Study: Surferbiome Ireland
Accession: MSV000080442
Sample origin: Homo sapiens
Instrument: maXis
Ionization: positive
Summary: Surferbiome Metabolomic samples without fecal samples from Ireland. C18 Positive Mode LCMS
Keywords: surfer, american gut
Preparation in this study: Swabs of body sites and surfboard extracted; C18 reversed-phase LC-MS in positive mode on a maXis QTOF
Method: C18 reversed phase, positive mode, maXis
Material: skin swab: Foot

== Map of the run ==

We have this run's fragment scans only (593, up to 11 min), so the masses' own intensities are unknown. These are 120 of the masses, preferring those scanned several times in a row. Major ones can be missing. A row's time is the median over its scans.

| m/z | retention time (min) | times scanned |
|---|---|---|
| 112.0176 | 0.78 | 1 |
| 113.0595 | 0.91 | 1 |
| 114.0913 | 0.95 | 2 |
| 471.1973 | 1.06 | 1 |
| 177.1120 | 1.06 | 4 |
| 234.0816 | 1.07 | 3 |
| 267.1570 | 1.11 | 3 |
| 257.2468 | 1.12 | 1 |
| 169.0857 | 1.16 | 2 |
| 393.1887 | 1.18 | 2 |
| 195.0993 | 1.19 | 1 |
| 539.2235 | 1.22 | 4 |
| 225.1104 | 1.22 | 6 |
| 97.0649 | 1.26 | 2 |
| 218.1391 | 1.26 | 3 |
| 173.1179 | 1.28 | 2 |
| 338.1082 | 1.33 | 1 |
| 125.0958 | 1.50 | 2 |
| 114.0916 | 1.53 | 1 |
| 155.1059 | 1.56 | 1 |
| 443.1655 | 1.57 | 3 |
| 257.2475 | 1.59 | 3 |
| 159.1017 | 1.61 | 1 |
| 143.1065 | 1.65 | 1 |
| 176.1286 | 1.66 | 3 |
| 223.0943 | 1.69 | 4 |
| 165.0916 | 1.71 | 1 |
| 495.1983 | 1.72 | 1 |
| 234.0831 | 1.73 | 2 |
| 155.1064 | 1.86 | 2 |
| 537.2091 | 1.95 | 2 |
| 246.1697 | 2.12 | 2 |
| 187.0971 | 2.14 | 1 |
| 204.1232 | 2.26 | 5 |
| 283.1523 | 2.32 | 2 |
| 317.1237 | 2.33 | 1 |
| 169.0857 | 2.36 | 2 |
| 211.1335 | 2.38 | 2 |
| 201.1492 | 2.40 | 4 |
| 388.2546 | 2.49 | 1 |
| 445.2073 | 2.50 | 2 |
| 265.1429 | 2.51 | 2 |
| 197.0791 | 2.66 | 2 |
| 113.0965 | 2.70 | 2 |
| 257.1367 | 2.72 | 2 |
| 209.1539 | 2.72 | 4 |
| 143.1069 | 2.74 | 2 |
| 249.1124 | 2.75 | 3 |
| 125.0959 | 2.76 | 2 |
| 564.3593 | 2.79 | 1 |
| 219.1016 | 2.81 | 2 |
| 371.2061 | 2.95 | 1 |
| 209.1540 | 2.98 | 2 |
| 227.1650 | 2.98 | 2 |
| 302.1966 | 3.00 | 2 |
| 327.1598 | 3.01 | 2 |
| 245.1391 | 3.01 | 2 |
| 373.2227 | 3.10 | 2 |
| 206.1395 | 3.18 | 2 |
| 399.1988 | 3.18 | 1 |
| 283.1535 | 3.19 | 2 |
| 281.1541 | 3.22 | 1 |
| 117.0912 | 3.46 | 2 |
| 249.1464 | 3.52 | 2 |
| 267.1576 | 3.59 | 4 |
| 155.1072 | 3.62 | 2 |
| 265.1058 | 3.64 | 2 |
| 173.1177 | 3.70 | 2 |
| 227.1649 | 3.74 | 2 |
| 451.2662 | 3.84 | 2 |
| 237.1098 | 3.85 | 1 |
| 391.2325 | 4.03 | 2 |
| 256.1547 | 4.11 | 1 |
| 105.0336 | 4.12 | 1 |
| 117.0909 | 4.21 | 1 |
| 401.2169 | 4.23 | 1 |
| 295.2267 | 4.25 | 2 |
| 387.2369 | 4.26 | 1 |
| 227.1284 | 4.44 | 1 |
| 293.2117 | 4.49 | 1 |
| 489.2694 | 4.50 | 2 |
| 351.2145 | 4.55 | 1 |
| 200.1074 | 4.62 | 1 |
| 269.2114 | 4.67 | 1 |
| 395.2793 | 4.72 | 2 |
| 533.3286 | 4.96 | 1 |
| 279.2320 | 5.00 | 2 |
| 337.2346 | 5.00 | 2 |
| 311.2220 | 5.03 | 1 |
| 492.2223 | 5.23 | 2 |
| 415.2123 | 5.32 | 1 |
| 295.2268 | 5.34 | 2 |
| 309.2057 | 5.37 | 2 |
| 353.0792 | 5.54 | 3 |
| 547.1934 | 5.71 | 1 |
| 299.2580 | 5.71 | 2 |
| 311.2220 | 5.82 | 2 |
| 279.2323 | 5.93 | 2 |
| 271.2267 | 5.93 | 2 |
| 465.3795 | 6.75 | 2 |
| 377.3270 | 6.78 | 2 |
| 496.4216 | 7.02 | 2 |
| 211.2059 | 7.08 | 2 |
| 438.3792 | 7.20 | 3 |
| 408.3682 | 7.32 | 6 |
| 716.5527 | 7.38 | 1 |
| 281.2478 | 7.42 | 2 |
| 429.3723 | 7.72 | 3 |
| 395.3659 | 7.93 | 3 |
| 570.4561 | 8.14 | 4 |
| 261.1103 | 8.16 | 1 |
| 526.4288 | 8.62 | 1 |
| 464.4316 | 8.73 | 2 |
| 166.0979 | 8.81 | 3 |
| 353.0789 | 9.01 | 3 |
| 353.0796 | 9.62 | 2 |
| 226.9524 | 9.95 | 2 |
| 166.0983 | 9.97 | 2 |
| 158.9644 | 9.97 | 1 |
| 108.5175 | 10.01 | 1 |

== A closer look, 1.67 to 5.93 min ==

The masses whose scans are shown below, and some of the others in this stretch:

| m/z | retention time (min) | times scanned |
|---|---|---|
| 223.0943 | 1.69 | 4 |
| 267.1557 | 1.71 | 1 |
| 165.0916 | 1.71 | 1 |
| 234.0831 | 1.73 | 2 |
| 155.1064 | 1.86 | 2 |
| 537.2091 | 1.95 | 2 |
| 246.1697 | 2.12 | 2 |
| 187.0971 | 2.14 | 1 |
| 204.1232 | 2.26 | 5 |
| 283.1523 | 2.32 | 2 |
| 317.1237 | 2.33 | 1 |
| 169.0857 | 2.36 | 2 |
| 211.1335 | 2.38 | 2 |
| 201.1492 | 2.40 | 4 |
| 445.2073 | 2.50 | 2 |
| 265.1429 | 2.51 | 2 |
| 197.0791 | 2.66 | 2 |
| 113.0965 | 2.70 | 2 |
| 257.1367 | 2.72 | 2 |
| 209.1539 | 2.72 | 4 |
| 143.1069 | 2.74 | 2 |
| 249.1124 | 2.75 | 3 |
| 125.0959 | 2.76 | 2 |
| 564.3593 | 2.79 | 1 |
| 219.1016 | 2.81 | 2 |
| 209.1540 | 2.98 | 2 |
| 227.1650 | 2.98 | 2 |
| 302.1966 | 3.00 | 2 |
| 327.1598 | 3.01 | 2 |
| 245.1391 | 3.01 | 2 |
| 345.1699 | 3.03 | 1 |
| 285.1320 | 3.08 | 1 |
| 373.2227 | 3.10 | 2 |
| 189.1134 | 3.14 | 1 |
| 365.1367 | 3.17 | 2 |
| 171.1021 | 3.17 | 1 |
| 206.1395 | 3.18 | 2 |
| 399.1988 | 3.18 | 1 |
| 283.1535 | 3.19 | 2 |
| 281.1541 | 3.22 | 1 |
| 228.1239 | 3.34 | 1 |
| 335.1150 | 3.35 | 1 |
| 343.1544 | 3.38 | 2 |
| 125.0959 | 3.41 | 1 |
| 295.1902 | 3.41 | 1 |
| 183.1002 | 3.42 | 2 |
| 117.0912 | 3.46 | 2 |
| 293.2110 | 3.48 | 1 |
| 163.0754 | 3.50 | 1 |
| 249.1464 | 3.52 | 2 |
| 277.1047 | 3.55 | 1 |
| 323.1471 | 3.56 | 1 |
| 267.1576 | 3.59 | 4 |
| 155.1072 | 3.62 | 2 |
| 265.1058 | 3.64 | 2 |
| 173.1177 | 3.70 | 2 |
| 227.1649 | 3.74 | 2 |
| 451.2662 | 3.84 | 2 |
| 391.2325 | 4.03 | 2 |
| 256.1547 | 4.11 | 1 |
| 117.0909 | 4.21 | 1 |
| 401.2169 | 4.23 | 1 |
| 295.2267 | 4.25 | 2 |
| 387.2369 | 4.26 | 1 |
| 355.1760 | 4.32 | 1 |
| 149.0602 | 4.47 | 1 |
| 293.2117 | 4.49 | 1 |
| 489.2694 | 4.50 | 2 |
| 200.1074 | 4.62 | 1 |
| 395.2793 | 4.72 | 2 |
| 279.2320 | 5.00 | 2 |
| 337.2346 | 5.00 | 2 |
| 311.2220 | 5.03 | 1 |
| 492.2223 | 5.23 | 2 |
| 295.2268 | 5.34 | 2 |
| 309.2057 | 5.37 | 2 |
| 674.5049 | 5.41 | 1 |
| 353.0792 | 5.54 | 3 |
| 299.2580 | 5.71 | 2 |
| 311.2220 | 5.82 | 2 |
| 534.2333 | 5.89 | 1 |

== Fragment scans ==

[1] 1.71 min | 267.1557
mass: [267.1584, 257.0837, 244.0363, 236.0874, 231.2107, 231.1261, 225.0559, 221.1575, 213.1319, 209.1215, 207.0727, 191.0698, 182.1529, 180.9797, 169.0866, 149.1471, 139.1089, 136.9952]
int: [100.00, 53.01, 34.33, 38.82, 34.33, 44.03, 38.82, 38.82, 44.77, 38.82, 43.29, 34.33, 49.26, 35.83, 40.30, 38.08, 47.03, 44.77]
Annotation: Best ion formula, uncertain: C13H24NaO4+. This scan alone may not settle the call. Some main peaks are unassigned, so the spectrum may be mixed.

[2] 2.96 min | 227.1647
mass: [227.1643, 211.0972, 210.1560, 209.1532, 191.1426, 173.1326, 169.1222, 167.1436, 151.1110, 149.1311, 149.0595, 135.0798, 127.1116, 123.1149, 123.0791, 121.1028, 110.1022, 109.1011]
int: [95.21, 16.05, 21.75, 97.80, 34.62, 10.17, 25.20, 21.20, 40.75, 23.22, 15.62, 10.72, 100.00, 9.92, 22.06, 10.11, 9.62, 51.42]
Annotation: C13H23O3+; most likely C13H22O3 as [M+H]+. No structure assigned. Estimated probability 0.87.
Possible structures for C13H22O3 [M+H]+ (probability):
  6,6-dimethyl-2,5,10-undecanetrione, CC(=O)CCCC(C)(C)C(=O)CCC(C)=O (0.19)
  something else (0.81)
Peaks:
  109.1011 C8H13+
  127.1116 C8H15O+
  151.1110 C10H15O+ (loss of C3H8O2)
  167.1436 C11H19O+ (loss of C2H4O2)
  169.1222 C10H17O2+ (loss of C3H6O)
  173.1326 C13H17+ (loss of 3 H2O)
  191.1426 C13H19O+ (loss of 2 H2O)
  209.1532 C13H21O2+ (loss of H2O)
  227.1643 C13H23O3+ precursor

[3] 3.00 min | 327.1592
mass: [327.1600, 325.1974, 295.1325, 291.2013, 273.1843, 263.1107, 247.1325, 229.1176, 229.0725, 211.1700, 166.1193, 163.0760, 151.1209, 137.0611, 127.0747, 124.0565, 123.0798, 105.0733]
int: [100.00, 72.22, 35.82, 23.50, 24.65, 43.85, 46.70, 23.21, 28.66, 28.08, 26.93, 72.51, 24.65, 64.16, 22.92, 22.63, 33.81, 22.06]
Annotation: C20H23O4+; most likely C20H22O4 as [M+H]+. No structure assigned. Some main peaks are unassigned, so the spectrum may be mixed.

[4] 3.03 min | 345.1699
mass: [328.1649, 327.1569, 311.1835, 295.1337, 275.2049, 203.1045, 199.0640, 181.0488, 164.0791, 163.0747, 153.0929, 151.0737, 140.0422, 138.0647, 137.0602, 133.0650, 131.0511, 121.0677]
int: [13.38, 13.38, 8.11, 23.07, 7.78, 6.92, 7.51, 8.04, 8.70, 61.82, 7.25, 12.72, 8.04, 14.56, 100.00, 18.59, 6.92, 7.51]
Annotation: C20H25O5+; most likely C20H24O5 as [M+H]+. No structure assigned. This scan alone may not settle the call. Estimated probability 0.74.
Peaks:
  133.0650 C9H9O+
  137.0602 C8H9O2+
  163.0747 C10H11O2+
  181.0488 C9H9O4+
  295.1337 C19H19O3+
  328.1649 C20H24O4+•

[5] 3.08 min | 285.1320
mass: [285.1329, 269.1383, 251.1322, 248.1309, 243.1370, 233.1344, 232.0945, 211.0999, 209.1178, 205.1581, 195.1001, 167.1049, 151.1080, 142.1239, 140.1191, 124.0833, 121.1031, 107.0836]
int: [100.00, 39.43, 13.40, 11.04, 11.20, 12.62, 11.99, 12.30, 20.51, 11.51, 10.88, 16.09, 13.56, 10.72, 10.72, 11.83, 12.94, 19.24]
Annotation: Best ion formula, uncertain: C12H22NaO6+. This scan alone may not settle the call.

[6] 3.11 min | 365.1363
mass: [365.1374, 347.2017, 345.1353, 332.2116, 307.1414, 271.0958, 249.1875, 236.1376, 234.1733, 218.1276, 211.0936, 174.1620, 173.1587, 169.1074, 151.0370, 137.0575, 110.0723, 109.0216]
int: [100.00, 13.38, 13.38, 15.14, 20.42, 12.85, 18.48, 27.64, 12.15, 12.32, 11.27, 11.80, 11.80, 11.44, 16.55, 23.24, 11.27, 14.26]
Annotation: Best ion formula, uncertain: C20H22NaO5+. Another ion of the same compound would help confirm this.

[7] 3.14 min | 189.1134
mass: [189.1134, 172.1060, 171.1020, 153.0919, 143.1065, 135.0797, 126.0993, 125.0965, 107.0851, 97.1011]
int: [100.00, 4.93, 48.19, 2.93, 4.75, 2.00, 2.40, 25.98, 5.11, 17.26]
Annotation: [M+H]+, C9H16O4, O=C(O)CCCCCCCC(=O)O, Azelaic acid [level 2] In shorthand, FA 9:1;O2.
Peaks:
  97.1011 C7H13+ (loss of C2H4O4)
  107.0851 C8H11+
  125.0965 C8H13O+ (loss of CH2O2 + H2O)
  135.0797 C9H11O+ (loss of 3 H2O)
  143.1065 C8H15O2+ (loss of CH2O2)
  153.0919 C9H13O2+ (loss of 2 H2O)
  171.1020 C9H15O3+ (loss of H2O)
  189.1134 C9H17O4+ precursor

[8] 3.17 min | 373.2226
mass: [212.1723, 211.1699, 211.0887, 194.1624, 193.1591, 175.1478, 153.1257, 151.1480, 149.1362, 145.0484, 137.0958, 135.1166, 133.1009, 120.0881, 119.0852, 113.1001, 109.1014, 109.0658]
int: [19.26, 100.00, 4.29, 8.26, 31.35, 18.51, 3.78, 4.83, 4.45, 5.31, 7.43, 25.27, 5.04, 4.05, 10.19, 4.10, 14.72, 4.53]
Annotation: Tentatively CC1=C(CCC(C)OC2OC(CO)C(O)C(O)C2O)C(C)(C)CC(=O)C1 or a related isomer (C19H32O7, [M+H]+). Estimated probability 0.54.
Peaks:
  109.0658 C7H9O+
  109.1014 C8H13+
  119.0852 C9H11+
  133.1009 C10H13+
  135.1166 C10H15+
  137.0958 C9H13O+
  151.1480 C11H19+
  175.1478 C13H19+
  193.1591 C13H21O+
  211.1699 C13H23O2+

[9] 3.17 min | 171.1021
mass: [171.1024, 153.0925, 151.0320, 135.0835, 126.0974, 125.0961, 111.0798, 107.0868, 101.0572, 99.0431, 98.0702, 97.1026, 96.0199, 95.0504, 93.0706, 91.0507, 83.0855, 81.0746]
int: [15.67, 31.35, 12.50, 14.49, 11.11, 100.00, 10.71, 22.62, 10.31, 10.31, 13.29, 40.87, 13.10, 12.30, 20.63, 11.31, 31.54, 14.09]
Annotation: Elutes with scan 7, and together they fit one molecule, C9H16O4, as [M+H]+ there and [M+H-H2O]+ here. The ion is then C9H15O3+.

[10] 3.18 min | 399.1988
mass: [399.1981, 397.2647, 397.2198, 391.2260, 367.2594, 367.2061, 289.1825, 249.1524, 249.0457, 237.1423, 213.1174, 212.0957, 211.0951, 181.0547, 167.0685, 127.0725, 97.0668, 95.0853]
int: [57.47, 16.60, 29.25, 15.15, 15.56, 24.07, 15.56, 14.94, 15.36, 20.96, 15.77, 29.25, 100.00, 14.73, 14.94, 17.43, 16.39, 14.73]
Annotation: Elutes with scan 7, and the two masses fit one molecule, C9H16O4, as [M+H]+ there and [2M+Na]+ here. So this ion is probably C18H32NaO8+.

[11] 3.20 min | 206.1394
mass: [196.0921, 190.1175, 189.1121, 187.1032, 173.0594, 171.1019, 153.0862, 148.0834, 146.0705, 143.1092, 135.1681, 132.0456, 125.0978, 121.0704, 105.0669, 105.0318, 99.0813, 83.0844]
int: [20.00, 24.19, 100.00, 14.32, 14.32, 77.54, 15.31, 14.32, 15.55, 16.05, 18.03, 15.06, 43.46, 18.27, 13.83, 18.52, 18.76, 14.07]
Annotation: Appears at about the same time as scan 7, and the two masses fit one molecule, C9H16O4, as [M+H]+ there and [M+NH4]+ here. So this ion is probably C9H20NO4+.

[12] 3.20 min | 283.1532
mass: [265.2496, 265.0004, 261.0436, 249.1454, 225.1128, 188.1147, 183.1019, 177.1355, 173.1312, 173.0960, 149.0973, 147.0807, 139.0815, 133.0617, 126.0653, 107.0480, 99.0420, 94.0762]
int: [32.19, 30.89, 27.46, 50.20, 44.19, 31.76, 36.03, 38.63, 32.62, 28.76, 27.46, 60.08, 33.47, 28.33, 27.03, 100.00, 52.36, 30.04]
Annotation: No formula scored well. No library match.

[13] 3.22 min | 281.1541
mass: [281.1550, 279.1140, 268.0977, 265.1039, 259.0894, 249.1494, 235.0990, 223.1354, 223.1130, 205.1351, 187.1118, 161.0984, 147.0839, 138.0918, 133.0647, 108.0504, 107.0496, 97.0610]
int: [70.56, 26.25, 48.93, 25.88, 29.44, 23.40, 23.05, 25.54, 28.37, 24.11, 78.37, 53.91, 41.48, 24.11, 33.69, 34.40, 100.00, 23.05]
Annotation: Best ion formula, uncertain: C19H21O2+. Some main peaks are unassigned, so the spectrum may be mixed.

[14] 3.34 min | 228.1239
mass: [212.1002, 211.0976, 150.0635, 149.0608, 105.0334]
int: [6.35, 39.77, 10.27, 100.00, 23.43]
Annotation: Composition C11H18NO4+; not identified further. This scan alone may not settle the call.

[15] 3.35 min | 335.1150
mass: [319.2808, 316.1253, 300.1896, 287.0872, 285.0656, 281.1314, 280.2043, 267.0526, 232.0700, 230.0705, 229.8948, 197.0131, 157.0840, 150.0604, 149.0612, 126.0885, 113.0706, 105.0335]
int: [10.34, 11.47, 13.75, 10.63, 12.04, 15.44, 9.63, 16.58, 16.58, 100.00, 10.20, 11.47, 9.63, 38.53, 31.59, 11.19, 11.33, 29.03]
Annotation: Neutral losses: C5H8 to 267.0526. Small ions: 113.0706 C5H9N2O+. No formula scored well. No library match.

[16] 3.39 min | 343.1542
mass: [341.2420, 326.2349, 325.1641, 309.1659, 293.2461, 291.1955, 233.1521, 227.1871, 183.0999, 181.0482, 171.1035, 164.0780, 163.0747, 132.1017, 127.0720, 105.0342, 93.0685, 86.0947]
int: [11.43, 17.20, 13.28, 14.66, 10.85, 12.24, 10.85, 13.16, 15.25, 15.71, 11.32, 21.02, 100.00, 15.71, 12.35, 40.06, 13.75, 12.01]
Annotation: Neutral losses: H2S to 309.1659. No formula scored well. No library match.

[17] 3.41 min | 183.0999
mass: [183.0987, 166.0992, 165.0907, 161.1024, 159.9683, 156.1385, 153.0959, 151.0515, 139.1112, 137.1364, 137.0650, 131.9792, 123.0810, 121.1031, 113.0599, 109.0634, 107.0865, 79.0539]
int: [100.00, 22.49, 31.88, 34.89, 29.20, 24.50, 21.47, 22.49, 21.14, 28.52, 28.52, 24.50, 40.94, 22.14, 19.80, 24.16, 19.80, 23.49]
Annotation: Best ion formula, uncertain: C6H11N6O+. This scan alone may not settle the call. Some main peaks are unassigned, so the spectrum may be mixed.

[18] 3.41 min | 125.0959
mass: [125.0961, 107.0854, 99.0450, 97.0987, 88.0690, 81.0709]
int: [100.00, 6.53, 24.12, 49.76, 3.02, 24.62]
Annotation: C8H13O+; most likely C8H12O as [M+H]+. No structure assigned.

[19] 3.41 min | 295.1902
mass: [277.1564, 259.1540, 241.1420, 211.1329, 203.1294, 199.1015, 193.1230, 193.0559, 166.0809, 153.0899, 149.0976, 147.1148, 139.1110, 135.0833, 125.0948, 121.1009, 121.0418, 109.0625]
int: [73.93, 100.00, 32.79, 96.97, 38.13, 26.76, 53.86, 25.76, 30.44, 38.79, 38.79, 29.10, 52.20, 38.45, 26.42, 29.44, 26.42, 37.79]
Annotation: Best ion formula, uncertain: C17H27O4+. This scan alone may not settle the call. Some main peaks are unassigned, so the spectrum may be mixed.

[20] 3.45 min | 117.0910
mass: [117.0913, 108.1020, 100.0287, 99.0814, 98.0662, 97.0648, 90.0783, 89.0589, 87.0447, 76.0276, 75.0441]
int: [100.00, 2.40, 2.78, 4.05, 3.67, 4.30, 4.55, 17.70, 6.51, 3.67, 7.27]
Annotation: C6H13O2+; most likely C6H12O2 as [M+H]+. No structure assigned. Estimated probability 0.83.
Possible structures for C6H12O2 [M+H]+ (probability):
  Butyl acetate, CCCCOC(C)=O (0.27)
  ethyl butanoate, CCCC(=O)OCC (0.08)
  Ethyl isobutyrate, CCOC(=O)C(C)C (0.05)
  something else (0.60)
Peaks:
  75.0441 C3H7O2+ (loss of C3H6)
  87.0447 C4H7O2+ (loss of C2H6)
  89.0589 C4H9O2+ (loss of C2H4)
  99.0814 C6H11O+ (loss of H2O)
  117.0913 C6H13O2+ precursor

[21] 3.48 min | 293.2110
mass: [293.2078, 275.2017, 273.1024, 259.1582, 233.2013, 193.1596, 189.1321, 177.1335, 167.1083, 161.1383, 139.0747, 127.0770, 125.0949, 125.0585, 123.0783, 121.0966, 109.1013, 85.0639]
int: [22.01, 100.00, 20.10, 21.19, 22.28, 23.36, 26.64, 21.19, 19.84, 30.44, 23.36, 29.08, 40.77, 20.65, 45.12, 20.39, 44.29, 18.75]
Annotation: Composition C18H29O3+; not identified further. Some main peaks are unassigned, so the spectrum may be mixed.

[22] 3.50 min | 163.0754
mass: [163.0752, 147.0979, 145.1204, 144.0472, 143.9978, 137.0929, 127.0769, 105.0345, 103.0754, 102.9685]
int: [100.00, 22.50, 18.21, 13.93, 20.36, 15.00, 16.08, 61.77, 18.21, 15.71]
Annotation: Composition C10H11O2+; not identified further. This scan alone may not settle the call.

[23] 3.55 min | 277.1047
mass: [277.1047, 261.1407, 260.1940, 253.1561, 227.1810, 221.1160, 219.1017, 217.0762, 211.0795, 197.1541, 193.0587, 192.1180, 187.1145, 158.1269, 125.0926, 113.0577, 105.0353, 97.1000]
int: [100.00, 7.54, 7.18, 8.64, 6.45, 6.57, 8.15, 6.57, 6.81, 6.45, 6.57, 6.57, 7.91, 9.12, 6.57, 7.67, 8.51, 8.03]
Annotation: Best ion formula, uncertain: C13H18NaO5+. Another ion of the same compound would help confirm this.

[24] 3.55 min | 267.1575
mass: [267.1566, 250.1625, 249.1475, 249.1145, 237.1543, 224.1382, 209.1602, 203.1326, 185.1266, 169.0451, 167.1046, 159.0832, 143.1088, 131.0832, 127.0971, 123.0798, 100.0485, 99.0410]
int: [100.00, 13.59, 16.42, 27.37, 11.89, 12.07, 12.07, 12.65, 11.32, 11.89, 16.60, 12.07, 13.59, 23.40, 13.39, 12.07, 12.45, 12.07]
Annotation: Best ion formula, uncertain: C13H24NaO4+. This scan alone may not settle the call.

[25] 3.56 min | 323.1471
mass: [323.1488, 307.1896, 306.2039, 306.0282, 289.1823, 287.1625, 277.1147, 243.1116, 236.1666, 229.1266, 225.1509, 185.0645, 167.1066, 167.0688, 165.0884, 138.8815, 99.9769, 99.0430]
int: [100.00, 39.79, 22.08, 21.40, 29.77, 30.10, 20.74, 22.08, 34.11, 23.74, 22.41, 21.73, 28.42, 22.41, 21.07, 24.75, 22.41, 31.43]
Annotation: Best ion formula, uncertain: C15H24NaO6+. Another ion of the same compound would help confirm this. Some main peaks are unassigned, so the spectrum may be mixed.

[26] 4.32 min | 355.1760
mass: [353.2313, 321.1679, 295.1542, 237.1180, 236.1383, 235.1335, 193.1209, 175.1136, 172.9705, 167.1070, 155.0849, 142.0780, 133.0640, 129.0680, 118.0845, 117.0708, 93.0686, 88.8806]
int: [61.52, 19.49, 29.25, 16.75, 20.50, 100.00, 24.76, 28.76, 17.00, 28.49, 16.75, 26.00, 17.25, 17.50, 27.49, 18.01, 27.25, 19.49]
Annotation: Best ion formula, uncertain: C18H27O7+.

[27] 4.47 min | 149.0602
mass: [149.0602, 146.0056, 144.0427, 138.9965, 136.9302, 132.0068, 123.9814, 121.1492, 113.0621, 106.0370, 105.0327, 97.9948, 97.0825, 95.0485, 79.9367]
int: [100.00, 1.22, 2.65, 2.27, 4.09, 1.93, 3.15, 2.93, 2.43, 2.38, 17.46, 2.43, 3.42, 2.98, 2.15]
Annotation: C9H9O2+; most likely C9H8O2 as [M+H]+. No structure assigned.

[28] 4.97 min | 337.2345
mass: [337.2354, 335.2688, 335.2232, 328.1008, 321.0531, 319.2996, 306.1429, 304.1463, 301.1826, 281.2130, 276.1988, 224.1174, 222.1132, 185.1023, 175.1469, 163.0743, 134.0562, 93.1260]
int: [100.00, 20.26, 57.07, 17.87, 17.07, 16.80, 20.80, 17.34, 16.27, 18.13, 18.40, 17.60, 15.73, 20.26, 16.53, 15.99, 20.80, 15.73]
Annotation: No formula scored well. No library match.

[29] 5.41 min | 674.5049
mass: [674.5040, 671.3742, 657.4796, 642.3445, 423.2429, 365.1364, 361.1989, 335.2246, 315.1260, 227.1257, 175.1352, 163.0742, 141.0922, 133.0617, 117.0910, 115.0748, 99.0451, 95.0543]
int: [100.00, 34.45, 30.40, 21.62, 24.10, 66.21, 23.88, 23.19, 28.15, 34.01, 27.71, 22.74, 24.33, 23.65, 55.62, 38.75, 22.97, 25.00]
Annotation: Neutral losses: NH3 to 657.4796. Small ions: 99.0451 C5H7O2+. No formula scored well. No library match.

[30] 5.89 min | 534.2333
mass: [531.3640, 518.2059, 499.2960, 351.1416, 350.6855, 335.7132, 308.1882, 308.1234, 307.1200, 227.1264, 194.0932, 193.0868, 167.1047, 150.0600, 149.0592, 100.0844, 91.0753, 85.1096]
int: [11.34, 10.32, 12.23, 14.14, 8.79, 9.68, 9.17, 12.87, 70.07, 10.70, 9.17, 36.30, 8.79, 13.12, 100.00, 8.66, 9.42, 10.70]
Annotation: Composition C27H36NO10+; not identified further. This scan alone may not settle the call. Estimated probability 0.94.
Peaks:
  91.0753 C4H11O2+
  149.0592 C9H9O2+
  193.0868 C11H13O3+
  227.1264 C12H19O4+
  307.1200 C19H17NO3+•
  351.1416 C18H23O7+

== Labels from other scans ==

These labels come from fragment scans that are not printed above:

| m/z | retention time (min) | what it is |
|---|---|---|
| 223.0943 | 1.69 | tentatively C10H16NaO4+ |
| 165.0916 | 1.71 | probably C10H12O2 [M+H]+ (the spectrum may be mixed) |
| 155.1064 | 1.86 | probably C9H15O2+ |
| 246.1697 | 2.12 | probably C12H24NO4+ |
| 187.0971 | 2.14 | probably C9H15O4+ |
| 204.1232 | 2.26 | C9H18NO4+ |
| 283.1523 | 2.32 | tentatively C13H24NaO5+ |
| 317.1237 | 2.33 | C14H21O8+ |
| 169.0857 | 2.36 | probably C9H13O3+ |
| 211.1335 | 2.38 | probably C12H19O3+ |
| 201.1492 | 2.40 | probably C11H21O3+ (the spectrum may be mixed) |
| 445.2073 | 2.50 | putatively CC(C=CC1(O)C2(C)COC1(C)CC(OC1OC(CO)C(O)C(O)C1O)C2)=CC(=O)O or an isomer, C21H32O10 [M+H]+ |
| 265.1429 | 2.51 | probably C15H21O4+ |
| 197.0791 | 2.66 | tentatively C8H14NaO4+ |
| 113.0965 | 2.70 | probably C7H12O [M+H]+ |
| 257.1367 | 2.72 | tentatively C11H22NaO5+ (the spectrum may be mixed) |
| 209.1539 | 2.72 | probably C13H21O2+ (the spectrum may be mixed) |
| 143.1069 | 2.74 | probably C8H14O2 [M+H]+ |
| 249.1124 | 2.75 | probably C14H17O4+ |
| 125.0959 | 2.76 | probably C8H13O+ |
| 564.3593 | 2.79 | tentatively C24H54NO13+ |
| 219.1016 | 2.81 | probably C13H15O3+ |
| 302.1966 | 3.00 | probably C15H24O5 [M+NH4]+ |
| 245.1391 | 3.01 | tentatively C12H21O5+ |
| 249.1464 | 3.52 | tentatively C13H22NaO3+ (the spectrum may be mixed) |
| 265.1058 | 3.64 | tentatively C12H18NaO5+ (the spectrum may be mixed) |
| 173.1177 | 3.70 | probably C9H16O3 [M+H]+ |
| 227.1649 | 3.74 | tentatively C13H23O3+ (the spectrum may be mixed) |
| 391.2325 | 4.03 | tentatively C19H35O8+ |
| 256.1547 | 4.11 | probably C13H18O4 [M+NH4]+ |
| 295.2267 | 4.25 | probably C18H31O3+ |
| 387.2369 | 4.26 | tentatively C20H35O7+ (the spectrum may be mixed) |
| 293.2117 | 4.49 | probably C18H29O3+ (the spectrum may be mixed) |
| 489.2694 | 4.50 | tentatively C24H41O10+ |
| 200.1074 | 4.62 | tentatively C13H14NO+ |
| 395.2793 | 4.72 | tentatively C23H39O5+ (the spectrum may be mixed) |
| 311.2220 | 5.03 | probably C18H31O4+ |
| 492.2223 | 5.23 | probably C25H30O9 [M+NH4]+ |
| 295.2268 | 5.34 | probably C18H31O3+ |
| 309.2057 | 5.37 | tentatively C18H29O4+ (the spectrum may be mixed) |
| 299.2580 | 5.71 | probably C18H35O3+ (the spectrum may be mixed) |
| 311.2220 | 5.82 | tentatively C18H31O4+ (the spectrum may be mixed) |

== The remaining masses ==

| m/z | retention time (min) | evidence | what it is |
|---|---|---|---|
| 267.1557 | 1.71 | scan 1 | tentatively C13H24NaO4+ (the spectrum may be mixed) |
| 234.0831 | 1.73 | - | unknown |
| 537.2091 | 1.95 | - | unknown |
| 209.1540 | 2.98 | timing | probably [M+H-H2O]+ of the molecule that gives 227.1650 (C13H22O3) |
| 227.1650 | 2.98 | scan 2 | probably C13H22O3 [M+H]+ |
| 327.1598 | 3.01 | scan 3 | probably C20H22O4 [M+H]+ (the spectrum may be mixed) |
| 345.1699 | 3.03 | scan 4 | probably C20H24O5 [M+H]+ |
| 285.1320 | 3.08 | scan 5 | tentatively C12H22NaO6+ |
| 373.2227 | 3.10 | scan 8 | tentatively CC1=C(CCC(C)OC2OC(CO)C(O)C(O)C2O)C(C)(C)CC(=O)C1 or an isomer, C19H32O7 [M+H]+ |
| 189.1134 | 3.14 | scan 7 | putatively Azelaic acid, C9H16O4 [M+H]+ |
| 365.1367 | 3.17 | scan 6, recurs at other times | tentatively C20H22NaO5+ (perhaps background, or a peak's tail) |
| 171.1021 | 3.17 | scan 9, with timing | probably [M+H-H2O]+ of the molecule that gives 189.1134 (putatively Azelaic acid) |
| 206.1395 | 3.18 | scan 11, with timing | probably [M+NH4]+ of the molecule that gives 189.1134 (putatively Azelaic acid) |
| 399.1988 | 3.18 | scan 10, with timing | probably [2M+Na]+ of the molecule that gives 189.1134 (putatively Azelaic acid) |
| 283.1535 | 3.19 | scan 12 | unknown |
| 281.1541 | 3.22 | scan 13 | tentatively C19H21O2+ (the spectrum may be mixed) |
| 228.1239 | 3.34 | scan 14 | probably C11H18NO4+ |
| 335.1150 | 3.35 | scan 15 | unknown |
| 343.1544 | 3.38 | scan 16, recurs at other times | unknown (perhaps background, or a peak's tail) |
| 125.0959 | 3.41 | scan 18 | probably C8H12O [M+H]+ |
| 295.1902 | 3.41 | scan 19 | tentatively C17H27O4+ (the spectrum may be mixed) |
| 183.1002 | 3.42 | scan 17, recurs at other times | tentatively C6H11N6O+ (the spectrum may be mixed) (perhaps background, or a peak's tail) |
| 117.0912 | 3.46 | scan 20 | probably C6H12O2 [M+H]+ |
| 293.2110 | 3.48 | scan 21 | probably C18H29O3+ (the spectrum may be mixed) |
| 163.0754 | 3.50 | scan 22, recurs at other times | probably C10H11O2+ (perhaps background, or a peak's tail) |
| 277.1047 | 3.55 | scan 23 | tentatively C13H18NaO5+ |
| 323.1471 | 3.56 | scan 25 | tentatively C15H24NaO6+ (the spectrum may be mixed) |
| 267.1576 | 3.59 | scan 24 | tentatively C13H24NaO4+ |
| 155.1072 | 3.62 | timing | probably [M+H-H2O]+ of the molecule that gives 173.1177 (C9H16O3) |
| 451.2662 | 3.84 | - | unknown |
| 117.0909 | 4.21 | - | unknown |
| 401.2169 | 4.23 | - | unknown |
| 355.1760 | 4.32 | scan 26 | tentatively C18H27O7+ |
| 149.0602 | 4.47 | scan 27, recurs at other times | probably C9H8O2 [M+H]+ (perhaps background, or a peak's tail) |
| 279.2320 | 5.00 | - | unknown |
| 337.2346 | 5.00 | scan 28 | unknown |
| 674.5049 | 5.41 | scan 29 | unknown |
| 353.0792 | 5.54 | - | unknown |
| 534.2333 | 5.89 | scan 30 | probably C27H36NO10+ |

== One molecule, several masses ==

- At 2.98 min, 2 masses probably come from one molecule, C13H22O3: 227.1650 [M+H]+ and 209.1540 [M+H-H2O]+.
- At 3.14 min, 4 masses probably come from one molecule, putatively Azelaic acid (C9H16O4): 189.1134 [M+H]+, 206.1395 [M+NH4]+, 171.1021 [M+H-H2O]+ and 399.1988 [2M+Na]+.
- At 3.70 min, 2 masses probably come from one molecule, C9H16O3: 173.1177 [M+H]+ and 155.1072 [M+H-H2O]+.